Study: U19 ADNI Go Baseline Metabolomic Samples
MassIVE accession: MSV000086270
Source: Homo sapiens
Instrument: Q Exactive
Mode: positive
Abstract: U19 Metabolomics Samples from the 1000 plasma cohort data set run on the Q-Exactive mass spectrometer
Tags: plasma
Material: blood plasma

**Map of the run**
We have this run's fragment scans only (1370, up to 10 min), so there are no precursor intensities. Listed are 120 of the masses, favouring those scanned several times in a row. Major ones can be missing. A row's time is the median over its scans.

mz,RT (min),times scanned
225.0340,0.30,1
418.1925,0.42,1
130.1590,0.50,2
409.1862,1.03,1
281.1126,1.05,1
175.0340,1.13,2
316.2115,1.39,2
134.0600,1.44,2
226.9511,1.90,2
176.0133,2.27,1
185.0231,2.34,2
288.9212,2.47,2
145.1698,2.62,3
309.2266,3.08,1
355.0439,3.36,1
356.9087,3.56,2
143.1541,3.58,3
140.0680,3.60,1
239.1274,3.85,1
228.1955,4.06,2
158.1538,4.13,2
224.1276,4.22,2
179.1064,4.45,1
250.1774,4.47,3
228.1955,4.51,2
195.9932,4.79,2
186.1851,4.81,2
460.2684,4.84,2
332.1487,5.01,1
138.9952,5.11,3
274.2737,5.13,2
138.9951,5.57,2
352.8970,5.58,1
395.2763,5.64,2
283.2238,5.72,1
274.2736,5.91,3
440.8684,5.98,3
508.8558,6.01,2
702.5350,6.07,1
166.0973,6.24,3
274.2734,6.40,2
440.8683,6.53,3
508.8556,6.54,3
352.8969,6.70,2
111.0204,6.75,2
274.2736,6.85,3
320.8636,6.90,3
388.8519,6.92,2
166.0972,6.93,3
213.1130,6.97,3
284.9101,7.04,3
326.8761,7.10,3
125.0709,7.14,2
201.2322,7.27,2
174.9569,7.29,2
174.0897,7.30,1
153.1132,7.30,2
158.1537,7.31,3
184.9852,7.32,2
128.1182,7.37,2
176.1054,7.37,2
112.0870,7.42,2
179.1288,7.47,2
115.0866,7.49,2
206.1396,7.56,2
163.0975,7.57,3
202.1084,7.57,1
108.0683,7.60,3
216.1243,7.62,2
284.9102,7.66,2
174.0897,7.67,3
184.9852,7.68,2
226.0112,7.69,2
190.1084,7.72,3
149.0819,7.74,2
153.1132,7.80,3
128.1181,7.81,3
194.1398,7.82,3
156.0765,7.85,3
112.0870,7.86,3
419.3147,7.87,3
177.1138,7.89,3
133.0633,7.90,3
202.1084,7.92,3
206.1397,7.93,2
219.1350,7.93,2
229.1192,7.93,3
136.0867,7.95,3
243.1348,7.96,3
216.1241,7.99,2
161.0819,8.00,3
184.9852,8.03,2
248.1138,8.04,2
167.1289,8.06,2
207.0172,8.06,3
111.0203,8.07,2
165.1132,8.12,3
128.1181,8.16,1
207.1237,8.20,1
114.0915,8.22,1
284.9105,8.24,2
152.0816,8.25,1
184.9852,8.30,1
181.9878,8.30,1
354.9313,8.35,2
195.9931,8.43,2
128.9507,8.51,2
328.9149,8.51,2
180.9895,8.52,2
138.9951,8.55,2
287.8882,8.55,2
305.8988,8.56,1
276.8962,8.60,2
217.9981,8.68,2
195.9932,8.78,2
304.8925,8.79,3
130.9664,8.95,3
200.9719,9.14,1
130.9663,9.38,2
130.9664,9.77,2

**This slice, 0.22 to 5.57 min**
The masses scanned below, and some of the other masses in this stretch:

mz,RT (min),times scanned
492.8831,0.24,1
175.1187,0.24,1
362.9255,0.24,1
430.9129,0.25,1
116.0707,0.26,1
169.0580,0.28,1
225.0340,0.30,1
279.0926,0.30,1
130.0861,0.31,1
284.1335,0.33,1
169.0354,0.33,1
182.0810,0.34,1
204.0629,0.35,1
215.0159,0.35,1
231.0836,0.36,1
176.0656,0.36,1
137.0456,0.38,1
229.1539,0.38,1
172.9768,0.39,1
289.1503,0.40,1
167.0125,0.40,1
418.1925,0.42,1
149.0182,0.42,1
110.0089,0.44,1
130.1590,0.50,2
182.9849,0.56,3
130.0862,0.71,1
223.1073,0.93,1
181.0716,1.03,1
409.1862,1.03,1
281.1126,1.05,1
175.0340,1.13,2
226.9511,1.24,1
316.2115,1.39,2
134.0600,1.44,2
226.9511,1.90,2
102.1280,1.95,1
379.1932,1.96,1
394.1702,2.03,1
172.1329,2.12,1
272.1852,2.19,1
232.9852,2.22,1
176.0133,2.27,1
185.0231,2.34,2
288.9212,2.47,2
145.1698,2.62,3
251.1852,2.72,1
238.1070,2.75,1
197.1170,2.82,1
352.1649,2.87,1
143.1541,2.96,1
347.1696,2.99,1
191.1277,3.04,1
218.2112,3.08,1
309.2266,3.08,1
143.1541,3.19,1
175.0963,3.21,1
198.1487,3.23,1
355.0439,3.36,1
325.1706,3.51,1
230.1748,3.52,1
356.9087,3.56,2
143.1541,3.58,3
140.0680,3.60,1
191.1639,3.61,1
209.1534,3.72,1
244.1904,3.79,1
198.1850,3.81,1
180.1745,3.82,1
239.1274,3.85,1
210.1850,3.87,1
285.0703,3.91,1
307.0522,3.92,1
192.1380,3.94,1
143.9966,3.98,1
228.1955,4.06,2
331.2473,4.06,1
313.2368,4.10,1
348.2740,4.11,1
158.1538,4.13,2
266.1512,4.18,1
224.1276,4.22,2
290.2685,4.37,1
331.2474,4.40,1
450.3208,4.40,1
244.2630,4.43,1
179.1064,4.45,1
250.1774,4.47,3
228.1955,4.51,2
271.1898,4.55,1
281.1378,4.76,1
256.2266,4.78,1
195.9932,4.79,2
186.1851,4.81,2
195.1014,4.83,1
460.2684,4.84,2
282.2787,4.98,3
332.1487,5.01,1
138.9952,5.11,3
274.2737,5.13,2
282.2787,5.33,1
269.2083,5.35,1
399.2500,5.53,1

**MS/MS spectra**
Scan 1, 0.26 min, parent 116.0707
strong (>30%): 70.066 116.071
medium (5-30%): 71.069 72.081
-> The ion is C5H10NO2+. May be an in-source fragment. Estimated probability 1.00.
Peak formulas, by exact mass:
  70.066 C4H8N+ (CH2O2 lost)
  72.081 C4H10N+ (CO2 lost)
  116.071 C5H10NO2+ (precursor)

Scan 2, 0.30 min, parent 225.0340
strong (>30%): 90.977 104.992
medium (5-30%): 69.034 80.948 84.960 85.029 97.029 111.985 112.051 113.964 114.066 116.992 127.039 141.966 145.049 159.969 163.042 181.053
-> By mass alone: 97.029 C5H5O2+, 85.029 C4H5O2+. Candidate ion formulas, none certain: C7H14O4PS+ 0.19. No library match.

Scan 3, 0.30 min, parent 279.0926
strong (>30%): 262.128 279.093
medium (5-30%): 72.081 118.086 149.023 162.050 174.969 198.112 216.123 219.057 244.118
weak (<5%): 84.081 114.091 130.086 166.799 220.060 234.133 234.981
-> By mass alone: 84.081 C5H10N+. Formula: undetermined. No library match.

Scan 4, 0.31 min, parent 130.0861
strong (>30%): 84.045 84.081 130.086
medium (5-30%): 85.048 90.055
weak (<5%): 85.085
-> Tentatively Pipecolic acid, O=C(O)C1CCCCN1 (C6H11NO2, [M+H]+). Estimated probability 0.69.
Peak formulas, by exact mass:
  84.045 C4H6NO+ (C2H6O lost)
  84.081 C5H10N+ (CH2O2 lost)
  90.055 C3H8NO2+ (C3H4 lost)
  130.086 C6H12NO2+ (precursor)
Candidates for C6H11NO2 [M+H]+, with the chance of each:
  Pipecolic acid, O=C(O)C1CCCCN1, p=69%
  not listed, p=31%

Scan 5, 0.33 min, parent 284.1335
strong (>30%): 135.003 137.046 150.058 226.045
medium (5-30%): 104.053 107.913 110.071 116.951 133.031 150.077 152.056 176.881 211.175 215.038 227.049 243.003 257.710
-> By mass alone: 137.046 C5H5N4O+, 110.071 C5H8N3+. Formula: undetermined. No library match.

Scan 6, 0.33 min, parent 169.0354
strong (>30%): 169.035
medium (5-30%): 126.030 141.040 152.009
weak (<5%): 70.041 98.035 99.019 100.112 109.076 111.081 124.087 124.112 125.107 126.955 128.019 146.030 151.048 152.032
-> [M+H]+ of C5H4N4O3, probably Uric acid, O=c1[nH]c(=O)c2[nH]c(O)nc2[nH]1. Estimated probability 0.78.
Peak formulas, by exact mass:
  98.035 C3H4N3O+ (C2HNO2 lost)
  99.019 C3H3N2O2+ (C2H2N2O lost)
  126.030 C4H4N3O2+ (HNCO lost)
  141.040 C4H5N4O2+ (CO lost)
  169.035 C5H5N4O3+ (precursor)
Candidates for C5H4N4O3 [M+H]+, with the chance of each:
  Uric acid, O=c1[nH]c(=O)c2[nH]c(O)nc2[nH]1, p=78%
  2,4-dihydro-1H-pyrazolo[4,3-d]pyrimidine-3,5,7-trione, O=c1[nH]c(=O)c2[nH][nH]c(=O)c2[nH]1, p=5%
  not listed, p=17%

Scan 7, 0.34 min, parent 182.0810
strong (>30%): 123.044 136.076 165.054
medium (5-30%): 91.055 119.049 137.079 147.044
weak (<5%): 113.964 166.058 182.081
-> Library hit: Tyrosine; C9H11NO3; [M+H]+; NC(Cc1ccc(O)cc1)C(=O)O. A positional isomer or stereoisomer could give the same spectrum.
Peak formulas, by exact mass:
  91.055 C7H7+ (C2H5NO3 lost)
  119.049 C8H7O+ (CH5NO2 lost)
  123.044 C7H7O2+ (C2H5NO lost)
  136.076 C8H10NO+ (CH2O2 lost)
  147.044 C9H7O2+ (H2O + NH3 lost)
  165.054 C9H9O3+ (NH3 lost)
  182.081 C9H12NO3+ (precursor)

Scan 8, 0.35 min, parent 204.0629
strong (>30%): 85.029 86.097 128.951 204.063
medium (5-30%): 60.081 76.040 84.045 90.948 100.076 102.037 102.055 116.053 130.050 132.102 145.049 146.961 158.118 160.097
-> Appears at about the same time as scan 7, and the two masses fit one molecule, C9H11NO3, as [M+H]+ there and [M+Na]+ here. So this ion is probably C9H11NNaO3+.

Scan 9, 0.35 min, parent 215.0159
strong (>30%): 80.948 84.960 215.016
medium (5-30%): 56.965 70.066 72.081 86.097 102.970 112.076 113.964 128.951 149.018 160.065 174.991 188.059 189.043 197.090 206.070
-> Formula: undetermined. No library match.

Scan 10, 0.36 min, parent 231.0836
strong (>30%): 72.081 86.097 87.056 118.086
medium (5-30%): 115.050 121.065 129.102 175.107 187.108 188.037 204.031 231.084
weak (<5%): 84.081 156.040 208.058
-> By mass alone: 121.065 C8H9O+, 115.050 C4H7N2O2+. Formula: undetermined. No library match.

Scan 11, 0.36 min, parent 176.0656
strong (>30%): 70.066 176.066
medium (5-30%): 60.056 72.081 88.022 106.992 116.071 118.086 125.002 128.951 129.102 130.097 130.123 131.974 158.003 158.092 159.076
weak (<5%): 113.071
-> By mass alone: 113.071 C5H9N2O+. Formula: undetermined. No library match.

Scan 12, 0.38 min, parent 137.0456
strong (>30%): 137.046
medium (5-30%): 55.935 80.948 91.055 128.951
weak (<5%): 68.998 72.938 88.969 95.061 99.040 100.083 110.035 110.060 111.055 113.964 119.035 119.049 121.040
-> The ion is C5H5N4O+. A better scan would help confirm this.

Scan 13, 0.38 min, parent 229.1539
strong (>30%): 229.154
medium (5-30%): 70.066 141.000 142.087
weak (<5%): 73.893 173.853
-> The ion is C11H21N2O3+. A better scan would help confirm this.

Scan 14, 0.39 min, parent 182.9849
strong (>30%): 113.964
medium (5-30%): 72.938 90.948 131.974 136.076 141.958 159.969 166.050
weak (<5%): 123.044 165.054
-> Reads as inorganic or metal-containing ion. Estimated probability 0.80.

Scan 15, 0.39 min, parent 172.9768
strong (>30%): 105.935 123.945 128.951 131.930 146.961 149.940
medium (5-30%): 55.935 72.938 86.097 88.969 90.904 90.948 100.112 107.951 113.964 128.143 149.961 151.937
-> Reads as inorganic or metal-containing ion. Estimated probability 0.80.

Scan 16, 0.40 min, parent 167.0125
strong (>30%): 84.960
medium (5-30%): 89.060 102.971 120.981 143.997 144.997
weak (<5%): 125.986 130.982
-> Reads as inorganic or metal-containing ion. Estimated probability 0.80.

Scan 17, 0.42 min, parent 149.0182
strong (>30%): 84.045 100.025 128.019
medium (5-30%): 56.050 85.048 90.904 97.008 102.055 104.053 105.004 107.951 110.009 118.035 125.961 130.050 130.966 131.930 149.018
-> Formula: undetermined. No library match.

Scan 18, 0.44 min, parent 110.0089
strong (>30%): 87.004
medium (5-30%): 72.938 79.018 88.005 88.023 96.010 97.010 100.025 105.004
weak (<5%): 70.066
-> Probably not a sample metabolite as such: magnesium adduct ion, MgC3H4NO2+. Estimated probability 0.94.

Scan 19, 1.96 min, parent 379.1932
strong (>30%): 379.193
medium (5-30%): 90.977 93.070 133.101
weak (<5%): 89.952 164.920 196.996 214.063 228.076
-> C15H32NaO9+; most likely C15H32O9 as [M+Na]+. No structure assigned. This ion alone may not settle the call. Estimated probability 0.92.
Peak formulas, by exact mass:
  93.070 C7H9+
  133.101 C10H13+
  379.193 C15H32NaO9+ (precursor)

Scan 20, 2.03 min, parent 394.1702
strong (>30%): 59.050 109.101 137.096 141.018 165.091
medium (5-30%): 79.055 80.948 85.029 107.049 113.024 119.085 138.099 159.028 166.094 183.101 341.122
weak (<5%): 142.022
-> C16H28NO10+; most likely C16H24O10 as [M+NH4]+. No structure assigned. Estimated probability 0.99.
Peak formulas, by exact mass:
  59.050 C3H7O+
  79.055 C6H7+
  85.029 C4H5O2+
  107.049 C7H7O+
  109.101 C8H13+
  113.024 C5H5O3+
  119.085 C9H11+
  137.096 C9H13O+
  141.018 C6H5O4+
  159.028 C6H7O5+
  165.091 C10H13O2+
  183.101 C10H15O3+
  341.122 C16H21O8+ (2 H2O + NH3 lost)

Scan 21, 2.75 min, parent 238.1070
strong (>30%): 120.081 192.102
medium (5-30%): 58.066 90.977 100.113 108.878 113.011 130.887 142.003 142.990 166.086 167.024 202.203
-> C12H16NO4+; most likely C12H15NO4 as [M+H]+. No structure assigned. Estimated probability 0.96.
Peak formulas, by exact mass:
  58.066 C3H8N+
  120.081 C8H10N+
  166.086 C9H12NO2+ (C3H4O2 lost)
  192.102 C11H14NO2+ (CH2O2 lost)
Candidates for C12H15NO4 [M+H]+, with the chance of each:
  N-lactoyl-phenylalanine, CC(O)C(=O)NC(Cc1ccccc1)C(=O)O, p=27%
  not listed, p=73%

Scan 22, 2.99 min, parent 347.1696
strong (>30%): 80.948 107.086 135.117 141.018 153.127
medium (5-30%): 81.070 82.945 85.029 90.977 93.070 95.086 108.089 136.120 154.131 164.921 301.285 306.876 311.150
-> The ion is C16H27O8+. Estimated probability 1.00.
Peak formulas, by exact mass:
  81.070 C6H9+
  85.029 C4H5O2+
  93.070 C7H9+
  95.086 C7H11+
  107.086 C8H11+
  135.117 C10H15+
  141.018 C6H5O4+
  153.127 C10H17O+
  311.150 C16H23O6+ (2 H2O lost)

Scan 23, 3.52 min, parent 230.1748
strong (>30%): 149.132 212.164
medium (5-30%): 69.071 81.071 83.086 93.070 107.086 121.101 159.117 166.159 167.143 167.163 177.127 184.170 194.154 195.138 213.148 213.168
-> C12H24NO3+; most likely C12H23NO3 as [M+H]+. No structure assigned. Estimated probability 0.96.
Peak formulas, by exact mass:
  69.071 C5H9+
  81.071 C6H9+
  83.086 C6H11+
  93.070 C7H9+
  107.086 C8H11+
  121.101 C9H13+
  149.132 C11H17+
  159.117 C12H15+
  166.159 C11H20N+ (CH2O2 + H2O lost)
  167.143 C11H19O+ (CH5NO2 lost)
  177.127 C12H17O+ (2 H2O + NH3 lost)
  184.170 C11H22NO+ (CH2O2 lost)
  194.154 C12H20NO+ (2 H2O lost)
  195.138 C12H19O2+ (H2O + NH3 lost)
  212.164 C12H22NO2+ (H2O lost)
  213.148 C12H21O3+ (NH3 lost)
Candidates for C12H23NO3 [M+H]+, with the chance of each:
  12-amino-12-oxododecanoic acid, NC(=O)CCCCCCCCCCC(=O)O (in silico), p=21%
  not listed, p=79%

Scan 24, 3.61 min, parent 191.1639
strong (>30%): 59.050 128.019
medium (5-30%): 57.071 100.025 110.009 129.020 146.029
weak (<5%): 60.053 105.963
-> C10H23O3+; most likely C10H22O3 as [M+H]+. No structure assigned. Estimated probability 0.92. Likely class: Organooxygen compounds.
Peak formulas, by exact mass:
  57.071 C4H9+
  59.050 C3H7O+
Candidates for C10H22O3 [M+H]+, with the chance of each:
  1-(1-butoxypropan-2-yloxy)propan-2-ol, CCCCOCC(C)OCC(C)O, p=27%
  2-(2-butoxypropoxy)propan-1-ol, CCCCOC(C)COC(C)CO, p=5%
  3-(3-butoxypropoxy)propan-1-ol, CCCCOCCCOCCCO (in silico), p=3%
  1-(2-butoxypropoxy)propan-2-ol, CCCCOC(C)COCC(C)O, p=3%
  not listed, p=62%

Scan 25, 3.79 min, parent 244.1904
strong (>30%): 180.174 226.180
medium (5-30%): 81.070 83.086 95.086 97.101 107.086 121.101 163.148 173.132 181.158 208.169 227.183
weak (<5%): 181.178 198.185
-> C13H26NO3+; most likely C13H25NO3 as [M+H]+. No structure assigned. Estimated probability 0.98.
Peak formulas, by exact mass:
  81.070 C6H9+
  83.086 C6H11+
  95.086 C7H11+
  97.101 C7H13+
  107.086 C8H11+
  121.101 C9H13+
  163.148 C12H19+
  173.132 C13H17+
  180.174 C12H22N+ (CH2O2 + H2O lost)
  181.158 C12H21O+ (CH5NO2 lost)
  198.185 C12H24NO+ (CH2O2 lost)
  208.169 C13H22NO+ (2 H2O lost)
  226.180 C13H24NO2+ (H2O lost)
Candidates for C13H25NO3 [M+H]+, with the chance of each:
  13-amino-13-oxotridecanoic acid, NC(=O)CCCCCCCCCCCC(=O)O (in silico), p=21%
  not listed, p=79%

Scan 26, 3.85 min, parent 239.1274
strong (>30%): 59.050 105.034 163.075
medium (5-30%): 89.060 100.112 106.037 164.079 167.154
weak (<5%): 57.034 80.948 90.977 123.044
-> C13H19O4+; most likely C13H18O4 as [M+H]+. No structure assigned. Estimated probability 0.99.
Peak formulas, by exact mass:
  57.034 C3H5O+
  59.050 C3H7O+
  89.060 C4H9O2+
  105.034 C7H5O+
  123.044 C7H7O2+
  163.075 C10H11O2+ (C3H8O2 lost)
Candidates for C13H18O4 [M+H]+, with the chance of each:
  1-(1-hydroxypropan-2-yloxy)propan-2-yl benzoate, CC(CO)OCC(C)OC(=O)c1ccccc1, p=5%
  3-(3-hydroxypropoxy)propyl benzoate, O=C(OCCCOCCCO)c1ccccc1, p=4%
  1-(2-hydroxypropoxy)propan-2-yl benzoate, CC(O)COCC(C)OC(=O)c1ccccc1, p=3%
  not listed, p=88%

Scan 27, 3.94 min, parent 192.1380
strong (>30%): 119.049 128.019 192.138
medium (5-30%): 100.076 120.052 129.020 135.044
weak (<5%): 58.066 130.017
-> The ion is C12H18NO+. Estimated probability 1.00.
Peak formulas, by exact mass:
  58.066 C3H8N+
  100.076 C5H10NO+ (C7H8 lost)
  119.049 C8H7O+ (C4H11N lost)
  192.138 C12H18NO+ (precursor)

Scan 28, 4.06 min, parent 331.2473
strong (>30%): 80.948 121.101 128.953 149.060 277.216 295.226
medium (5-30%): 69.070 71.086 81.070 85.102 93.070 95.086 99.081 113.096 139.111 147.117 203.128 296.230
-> C18H35O5+; most likely C18H34O5 as [M+H]+. No structure assigned. Estimated probability 0.97.
Peak formulas, by exact mass:
  69.070 C5H9+
  71.086 C5H11+
  81.070 C6H9+
  85.102 C6H13+
  93.070 C7H9+
  95.086 C7H11+
  99.081 C6H11O+
  113.096 C7H13O+
  121.101 C9H13+
  139.111 C9H15O+
  147.117 C11H15+
  149.060 C9H9O2+
  203.128 C10H19O4+
  277.216 C18H29O2+ (3 H2O lost)
  295.226 C18H31O3+ (2 H2O lost)

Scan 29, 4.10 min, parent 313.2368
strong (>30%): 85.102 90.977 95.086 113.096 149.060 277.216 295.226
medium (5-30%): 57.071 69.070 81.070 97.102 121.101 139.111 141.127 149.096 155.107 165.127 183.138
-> Comes out with scan 28, and the two masses fit one molecule, C18H34O5, as [M+H]+ there and [M+H-H2O]+ here. So this ion is probably C18H33O4+.
Peak formulas, by exact mass:
  57.071 C4H9+
  69.070 C5H9+
  81.070 C6H9+
  85.102 C6H13+
  95.086 C7H11+
  97.102 C7H13+
  113.096 C7H13O+
  121.101 C9H13+
  139.111 C9H15O+
  141.127 C9H17O+
  149.060 C9H9O2+
  149.096 C10H13O+
  155.107 C9H15O2+
  165.127 C11H17O+
  183.138 C11H19O2+
  277.216 C18H29O2+ (2 H2O lost)
  295.226 C18H31O3+ (H2O lost)
Candidates for C18H32O4 [M+H]+, with the chance of each:
  10,12-dioxooctadecanoic acid, CCCCCCC(=O)CC(=O)CCCCCCCCC(=O)O, p=13%
  not listed, p=87%

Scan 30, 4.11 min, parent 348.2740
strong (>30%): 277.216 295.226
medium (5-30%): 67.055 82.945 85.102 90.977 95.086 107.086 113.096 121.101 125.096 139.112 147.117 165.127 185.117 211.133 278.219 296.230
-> Elutes with scan 28, and together they fit one molecule, C18H34O5, as [M+H]+ there and [M+NH4]+ here. A weak lead: FA 18:1;O3, C18H34O5, [M+NH4]+. Estimated probability 0.56.
Peak formulas, by exact mass:
  67.055 C5H7+
  85.102 C6H13+
  95.086 C7H11+
  107.086 C8H11+
  113.096 C7H13O+
  121.101 C9H13+
  125.096 C8H13O+
  139.112 C9H15O+
  147.117 C11H15+
  165.127 C11H17O+
  185.117 C10H17O3+
  277.216 C18H29O2+
  295.226 C18H31O3+ (2 H2O + NH3 lost)

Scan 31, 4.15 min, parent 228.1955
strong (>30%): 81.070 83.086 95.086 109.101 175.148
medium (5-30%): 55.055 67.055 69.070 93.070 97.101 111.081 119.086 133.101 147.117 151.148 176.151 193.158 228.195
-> The ion is C13H26NO2+. Estimated probability 1.00.
Peak formulas, by exact mass:
  55.055 C4H7+
  67.055 C5H7+
  69.070 C5H9+
  81.070 C6H9+
  83.086 C6H11+
  93.070 C7H9+
  95.086 C7H11+
  97.101 C7H13+
  109.101 C8H13+
  111.081 C7H11O+
  119.086 C9H11+
  133.101 C10H13+
  147.117 C11H15+
  151.148 C11H19+ (C2H7NO2 lost)
  175.148 C13H19+ (2 H2O + NH3 lost)
  193.158 C13H21O+ (H2O + NH3 lost)
  228.195 C13H26NO2+ (precursor)

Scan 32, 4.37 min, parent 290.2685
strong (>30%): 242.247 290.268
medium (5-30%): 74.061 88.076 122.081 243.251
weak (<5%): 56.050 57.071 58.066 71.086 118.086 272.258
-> C16H36NO3+; most likely C16H35NO3 as [M+H]+. No structure assigned. Estimated probability 0.90. Likely class: Organonitrogen compounds.
Peak formulas, by exact mass:
  56.050 C3H6N+
  57.071 C4H9+
  58.066 C3H8N+
  71.086 C5H11+
  74.061 C3H8NO+
  88.076 C4H10NO+
  118.086 C5H12NO2+
  122.081 C4H12NO3+
  242.247 C15H32NO+ (CH4O2 lost)
  272.258 C16H34NO2+ (H2O lost)
  290.268 C16H36NO3+ (precursor)
Candidates for C16H35NO3 [M+H]+, with the chance of each:
  N,N-bis(2-hydroxyethyl)dodecan-1-amine oxide, CCCCCCCCCCCC[N+]([O-])(CCO)CCO, p=49%
  not listed, p=51%

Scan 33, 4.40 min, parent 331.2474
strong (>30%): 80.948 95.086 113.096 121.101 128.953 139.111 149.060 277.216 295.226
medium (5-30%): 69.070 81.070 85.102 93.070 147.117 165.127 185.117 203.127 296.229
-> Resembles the [M+H]+ spectrum of FA 18:1;O2 (m/z 315.2530); the precursor differs by +O. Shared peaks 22, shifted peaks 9. Likely C18H34O5, observed as [M+H]+. The formula is firmer than the structure.
Peak formulas, by exact mass:
  69.070 C5H9+
  81.070 C6H9+
  85.102 C6H13+
  93.070 C7H9+
  95.086 C7H11+
  113.096 C7H13O+
  121.101 C9H13+
  139.111 C9H15O+
  147.117 C11H15+
  149.060 C9H9O2+
  165.127 C11H17O+
  203.127 C10H19O4+
  277.216 C18H29O2+ (3 H2O lost)
  295.226 C18H31O3+ (2 H2O lost)

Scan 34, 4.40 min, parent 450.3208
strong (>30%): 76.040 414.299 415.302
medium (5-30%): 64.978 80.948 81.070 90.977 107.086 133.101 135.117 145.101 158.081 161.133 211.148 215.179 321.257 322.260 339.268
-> Glycoursodeoxycholic acid, CC(CCC(=O)NCC(=O)O)C1CCC2C3C(O)CC4CC(O)CCC4(C)C3CCC12C or a close isomer (C26H43NO5, [M+H]+). Estimated probability 0.95.
Peak formulas, by exact mass:
  76.040 C2H6NO2+
  81.070 C6H9+
  107.086 C8H11+
  133.101 C10H13+
  135.117 C10H15+
  145.101 C11H13+
  158.081 C7H12NO3+
  161.133 C12H17+
  211.148 C16H19+
  215.179 C16H23+
  321.257 C24H33+
  339.268 C24H35O+
  414.299 C26H40NO3+ (2 H2O lost)
Candidates for C26H43NO5 [M+H]+, with the chance of each:
  Glycoursodeoxycholic acid, CC(CCC(=O)NCC(=O)O)C1CCC2C3C(O)CC4CC(O)CCC4(C)C3CCC12C, p=38%
  glycodeoxycholic acid, CC(CCC(=O)NCC(=O)O)C1CCC2C3CCC4CC(O)CCC4(C)C3CC(O)C12C, p=6%
  Glycohyodeoxycholic acid, CC(CCC(=O)NCC(=O)O)C1CCC2C3CC(O)C4CC(O)CCC4(C)C3CCC12C, p=5%
  not listed, p=51%

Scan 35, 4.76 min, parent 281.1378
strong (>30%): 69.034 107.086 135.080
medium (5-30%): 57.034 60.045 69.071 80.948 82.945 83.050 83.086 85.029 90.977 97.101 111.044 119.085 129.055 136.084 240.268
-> The ion is C15H21O5+. Estimated probability 1.00.
Peak formulas, by exact mass:
  57.034 C3H5O+
  69.034 C4H5O+
  69.071 C5H9+
  83.050 C5H7O+
  83.086 C6H11+
  85.029 C4H5O2+
  97.101 C7H13+
  107.086 C8H11+
  111.044 C6H7O2+
  119.085 C9H11+
  129.055 C6H9O3+
  135.080 C9H11O+
Candidates for C15H22O6 [M+H-H2O]+, with the chance of each:
  Cc1ccc(C2OC(CO)C(O)C(C(O)CO)O2)cc1C, p=27%
  Cc1ccc(C2OCC(O)C(C(O)C(O)CO)O2)cc1C, p=9%
  Cc1ccc(C2OCC(O)C(C(O)C(O)CO)O2)c(C)c1, p=7%
  not listed, p=57%

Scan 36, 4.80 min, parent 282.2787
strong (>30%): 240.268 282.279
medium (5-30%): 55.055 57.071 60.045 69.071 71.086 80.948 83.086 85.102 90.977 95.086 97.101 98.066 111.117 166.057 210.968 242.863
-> The ion is C18H36NO+. Estimated probability 1.00.
Peak formulas, by exact mass:
  55.055 C4H7+
  57.071 C4H9+
  60.045 C2H6NO+
  69.071 C5H9+
  71.086 C5H11+
  83.086 C6H11+
  85.102 C6H13+
  95.086 C7H11+
  97.101 C7H13+
  111.117 C8H15+
  240.268 C16H34N+ (C2H2O lost)
  282.279 C18H36NO+ (precursor)
Candidates, with the chance of each:
  CCCCCCC=CCCCCCCCCNC(C)=O as [M+H]+ (in silico), p=8%
  N-[(2S,3R)-3-hydroxyhexadecan-2-yl]acetamide, CCCCCCCCCCCCCC(O)C(C)NC(C)=O as [M+H-H2O]+, p=4%
  not listed, p=88%

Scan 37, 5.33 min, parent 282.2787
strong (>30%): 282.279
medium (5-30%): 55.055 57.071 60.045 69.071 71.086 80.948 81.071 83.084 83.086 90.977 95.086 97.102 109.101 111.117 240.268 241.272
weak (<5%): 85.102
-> The ion is C18H36NO+. Estimated probability 1.00.
Peak formulas, by exact mass:
  55.055 C4H7+
  57.071 C4H9+
  60.045 C2H6NO+
  69.071 C5H9+
  71.086 C5H11+
  81.071 C6H9+
  83.086 C6H11+
  85.102 C6H13+
  95.086 C7H11+
  97.102 C7H13+
  109.101 C8H13+
  111.117 C8H15+
  240.268 C16H34N+ (C2H2O lost)
  282.279 C18H36NO+ (precursor)
Candidates, with the chance of each:
  CCCCCCC=CCCCCCCCCNC(C)=O as [M+H]+ (in silico), p=8%
  N-[(2S,3R)-3-hydroxyhexadecan-2-yl]acetamide, CCCCCCCCCCCCCC(O)C(C)NC(C)=O as [M+H-H2O]+, p=4%
  not listed, p=88%

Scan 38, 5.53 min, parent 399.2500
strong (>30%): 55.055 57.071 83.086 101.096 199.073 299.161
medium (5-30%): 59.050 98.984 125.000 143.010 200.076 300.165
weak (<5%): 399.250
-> Tri(butoxyethyl)phosphate, CCCCOCCOP(=O)(OCCOCCCC)OCCOCCCC; C18H39O7P, [M+H]+. No standard was run. Estimated probability 0.97. Likely class: Organic phosphoric acids and derivatives.
Peak formulas, by exact mass:
  55.055 C4H7+
  57.071 C4H9+
  59.050 C3H7O+
  83.086 C6H11+
  98.984 H4O4P+
  101.096 C6H13O+
  125.000 C2H6O4P+
  143.010 C2H8O5P+
  199.073 C6H16O5P+
  299.161 C12H28O6P+
  399.250 C18H40O7P+ (precursor)
Candidates for C18H39O7P [M+H]+, with the chance of each:
  Tri(butoxyethyl)phosphate, CCCCOCCOP(=O)(OCCOCCCC)OCCOCCCC, p=97%
  not listed, p=3%

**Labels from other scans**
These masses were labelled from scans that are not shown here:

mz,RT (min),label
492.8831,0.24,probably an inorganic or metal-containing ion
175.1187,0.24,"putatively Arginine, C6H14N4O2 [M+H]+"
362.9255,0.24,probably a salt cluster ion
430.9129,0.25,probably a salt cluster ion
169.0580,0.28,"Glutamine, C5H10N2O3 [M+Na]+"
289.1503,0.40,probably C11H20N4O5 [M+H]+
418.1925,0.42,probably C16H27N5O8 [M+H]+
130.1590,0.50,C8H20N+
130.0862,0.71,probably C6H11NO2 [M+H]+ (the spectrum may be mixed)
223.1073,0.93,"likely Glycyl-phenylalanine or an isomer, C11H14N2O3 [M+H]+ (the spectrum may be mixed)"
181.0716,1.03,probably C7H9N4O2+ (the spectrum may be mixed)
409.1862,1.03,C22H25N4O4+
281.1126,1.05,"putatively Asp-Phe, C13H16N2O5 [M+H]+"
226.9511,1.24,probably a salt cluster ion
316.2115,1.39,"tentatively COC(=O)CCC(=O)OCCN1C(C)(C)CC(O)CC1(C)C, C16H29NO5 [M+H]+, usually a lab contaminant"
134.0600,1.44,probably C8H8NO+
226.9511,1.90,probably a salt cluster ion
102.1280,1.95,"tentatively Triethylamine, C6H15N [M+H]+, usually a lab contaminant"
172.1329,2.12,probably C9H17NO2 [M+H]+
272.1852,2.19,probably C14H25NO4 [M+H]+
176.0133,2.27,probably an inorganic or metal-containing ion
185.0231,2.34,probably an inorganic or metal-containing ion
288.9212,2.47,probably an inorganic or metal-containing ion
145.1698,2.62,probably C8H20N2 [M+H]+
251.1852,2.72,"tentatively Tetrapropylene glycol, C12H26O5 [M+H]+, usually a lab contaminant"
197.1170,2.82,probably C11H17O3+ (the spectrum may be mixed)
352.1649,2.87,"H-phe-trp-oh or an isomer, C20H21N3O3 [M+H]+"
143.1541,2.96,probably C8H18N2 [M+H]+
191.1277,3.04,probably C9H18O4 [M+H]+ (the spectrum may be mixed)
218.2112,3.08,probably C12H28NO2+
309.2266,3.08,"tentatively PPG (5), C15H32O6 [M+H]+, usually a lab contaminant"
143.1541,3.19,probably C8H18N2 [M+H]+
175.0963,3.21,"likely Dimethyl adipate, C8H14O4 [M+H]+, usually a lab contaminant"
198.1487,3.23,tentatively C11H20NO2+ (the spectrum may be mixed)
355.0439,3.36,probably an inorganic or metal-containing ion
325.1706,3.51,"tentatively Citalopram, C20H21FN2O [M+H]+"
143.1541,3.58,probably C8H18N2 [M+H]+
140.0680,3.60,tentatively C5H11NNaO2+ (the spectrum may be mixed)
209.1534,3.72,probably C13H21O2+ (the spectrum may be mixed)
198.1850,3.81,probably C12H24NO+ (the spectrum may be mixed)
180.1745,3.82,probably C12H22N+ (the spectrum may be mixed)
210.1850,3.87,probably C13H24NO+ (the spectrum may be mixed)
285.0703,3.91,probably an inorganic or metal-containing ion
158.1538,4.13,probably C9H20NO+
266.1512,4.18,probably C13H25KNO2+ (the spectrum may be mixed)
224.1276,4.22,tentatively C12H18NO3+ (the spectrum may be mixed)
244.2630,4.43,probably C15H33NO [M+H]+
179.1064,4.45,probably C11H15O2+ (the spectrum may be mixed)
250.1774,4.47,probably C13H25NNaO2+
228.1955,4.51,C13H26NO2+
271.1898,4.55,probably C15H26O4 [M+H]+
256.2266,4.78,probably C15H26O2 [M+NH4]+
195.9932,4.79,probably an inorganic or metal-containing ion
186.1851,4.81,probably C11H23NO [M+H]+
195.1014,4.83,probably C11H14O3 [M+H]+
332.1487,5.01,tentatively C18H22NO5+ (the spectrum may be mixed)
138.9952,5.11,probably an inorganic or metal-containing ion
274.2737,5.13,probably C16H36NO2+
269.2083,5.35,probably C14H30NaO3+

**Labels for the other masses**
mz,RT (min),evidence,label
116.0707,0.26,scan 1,C5H10NO2+
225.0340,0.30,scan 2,no label
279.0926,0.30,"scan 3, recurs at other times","no label (perhaps background, or a peak's tail)"
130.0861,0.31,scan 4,"tentatively Pipecolic acid, C6H11NO2 [M+H]+"
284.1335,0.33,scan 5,no label
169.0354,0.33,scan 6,"likely Uric acid, C5H4N4O3 [M+H]+"
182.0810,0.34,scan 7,"putatively Tyrosine, C9H11NO3 [M+H]+"
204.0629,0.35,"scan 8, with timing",probably [M+Na]+ of the molecule that gives 182.0810 (putatively Tyrosine)
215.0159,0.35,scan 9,no label
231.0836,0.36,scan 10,no label
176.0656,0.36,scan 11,no label
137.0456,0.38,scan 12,probably C5H5N4O+
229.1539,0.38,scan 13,probably C11H21N2O3+
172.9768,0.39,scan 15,probably an inorganic or metal-containing ion
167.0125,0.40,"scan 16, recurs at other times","probably an inorganic or metal-containing ion (perhaps background, or a peak's tail)"
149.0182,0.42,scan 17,no label
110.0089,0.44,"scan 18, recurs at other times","probably a magnesium adduct ion (perhaps background, or a peak's tail)"
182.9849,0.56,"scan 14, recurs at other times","probably an inorganic or metal-containing ion (perhaps background, or a peak's tail)"
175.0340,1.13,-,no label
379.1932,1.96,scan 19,probably C15H32O9 [M+Na]+
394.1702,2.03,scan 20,probably C16H24O10 [M+NH4]+
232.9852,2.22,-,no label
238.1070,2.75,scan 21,probably C12H15NO4 [M+H]+
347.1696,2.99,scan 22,C16H27O8+
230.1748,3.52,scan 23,probably C12H23NO3 [M+H]+
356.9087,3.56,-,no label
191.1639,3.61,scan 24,probably C10H22O3 [M+H]+
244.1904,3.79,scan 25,probably C13H25NO3 [M+H]+
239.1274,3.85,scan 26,probably C13H18O4 [M+H]+
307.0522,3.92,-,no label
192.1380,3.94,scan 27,C12H18NO+
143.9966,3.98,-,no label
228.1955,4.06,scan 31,C13H26NO2+
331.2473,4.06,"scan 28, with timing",probably [M+H]+ of the molecule that gives 348.2740 (tentatively FA 18:1;O3)
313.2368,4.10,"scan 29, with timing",probably [M+H-H2O]+ of the molecule that gives 348.2740 (tentatively FA 18:1;O3)
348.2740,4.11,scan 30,"tentatively FA 18:1;O3, C18H34O5 [M+NH4]+"
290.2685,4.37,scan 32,probably C16H35NO3 [M+H]+
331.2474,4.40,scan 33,probably C18H34O5 [M+H]+
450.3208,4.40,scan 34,"Glycoursodeoxycholic acid or an isomer, C26H43NO5 [M+H]+"
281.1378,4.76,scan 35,C15H21O5+
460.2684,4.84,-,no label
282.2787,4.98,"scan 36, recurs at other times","C18H36NO+ (perhaps background, or a peak's tail)"
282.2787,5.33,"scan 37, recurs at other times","C18H36NO+ (perhaps background, or a peak's tail)"
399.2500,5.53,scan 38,"Tri(butoxyethyl)phosphate, C18H39O7P [M+H]+, usually a lab contaminant"

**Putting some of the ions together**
- At 0.34 min, 2 masses probably come from one molecule, putatively Tyrosine (C9H11NO3): 182.0810 [M+H]+ and 204.0629 [M+Na]+.
- At 4.11 min, 3 masses probably come from one molecule, tentatively FA 18:1;O3 (C18H34O5): 348.2740 [M+NH4]+, 331.2473 [M+H]+ and 313.2368 [M+H-H2O]+.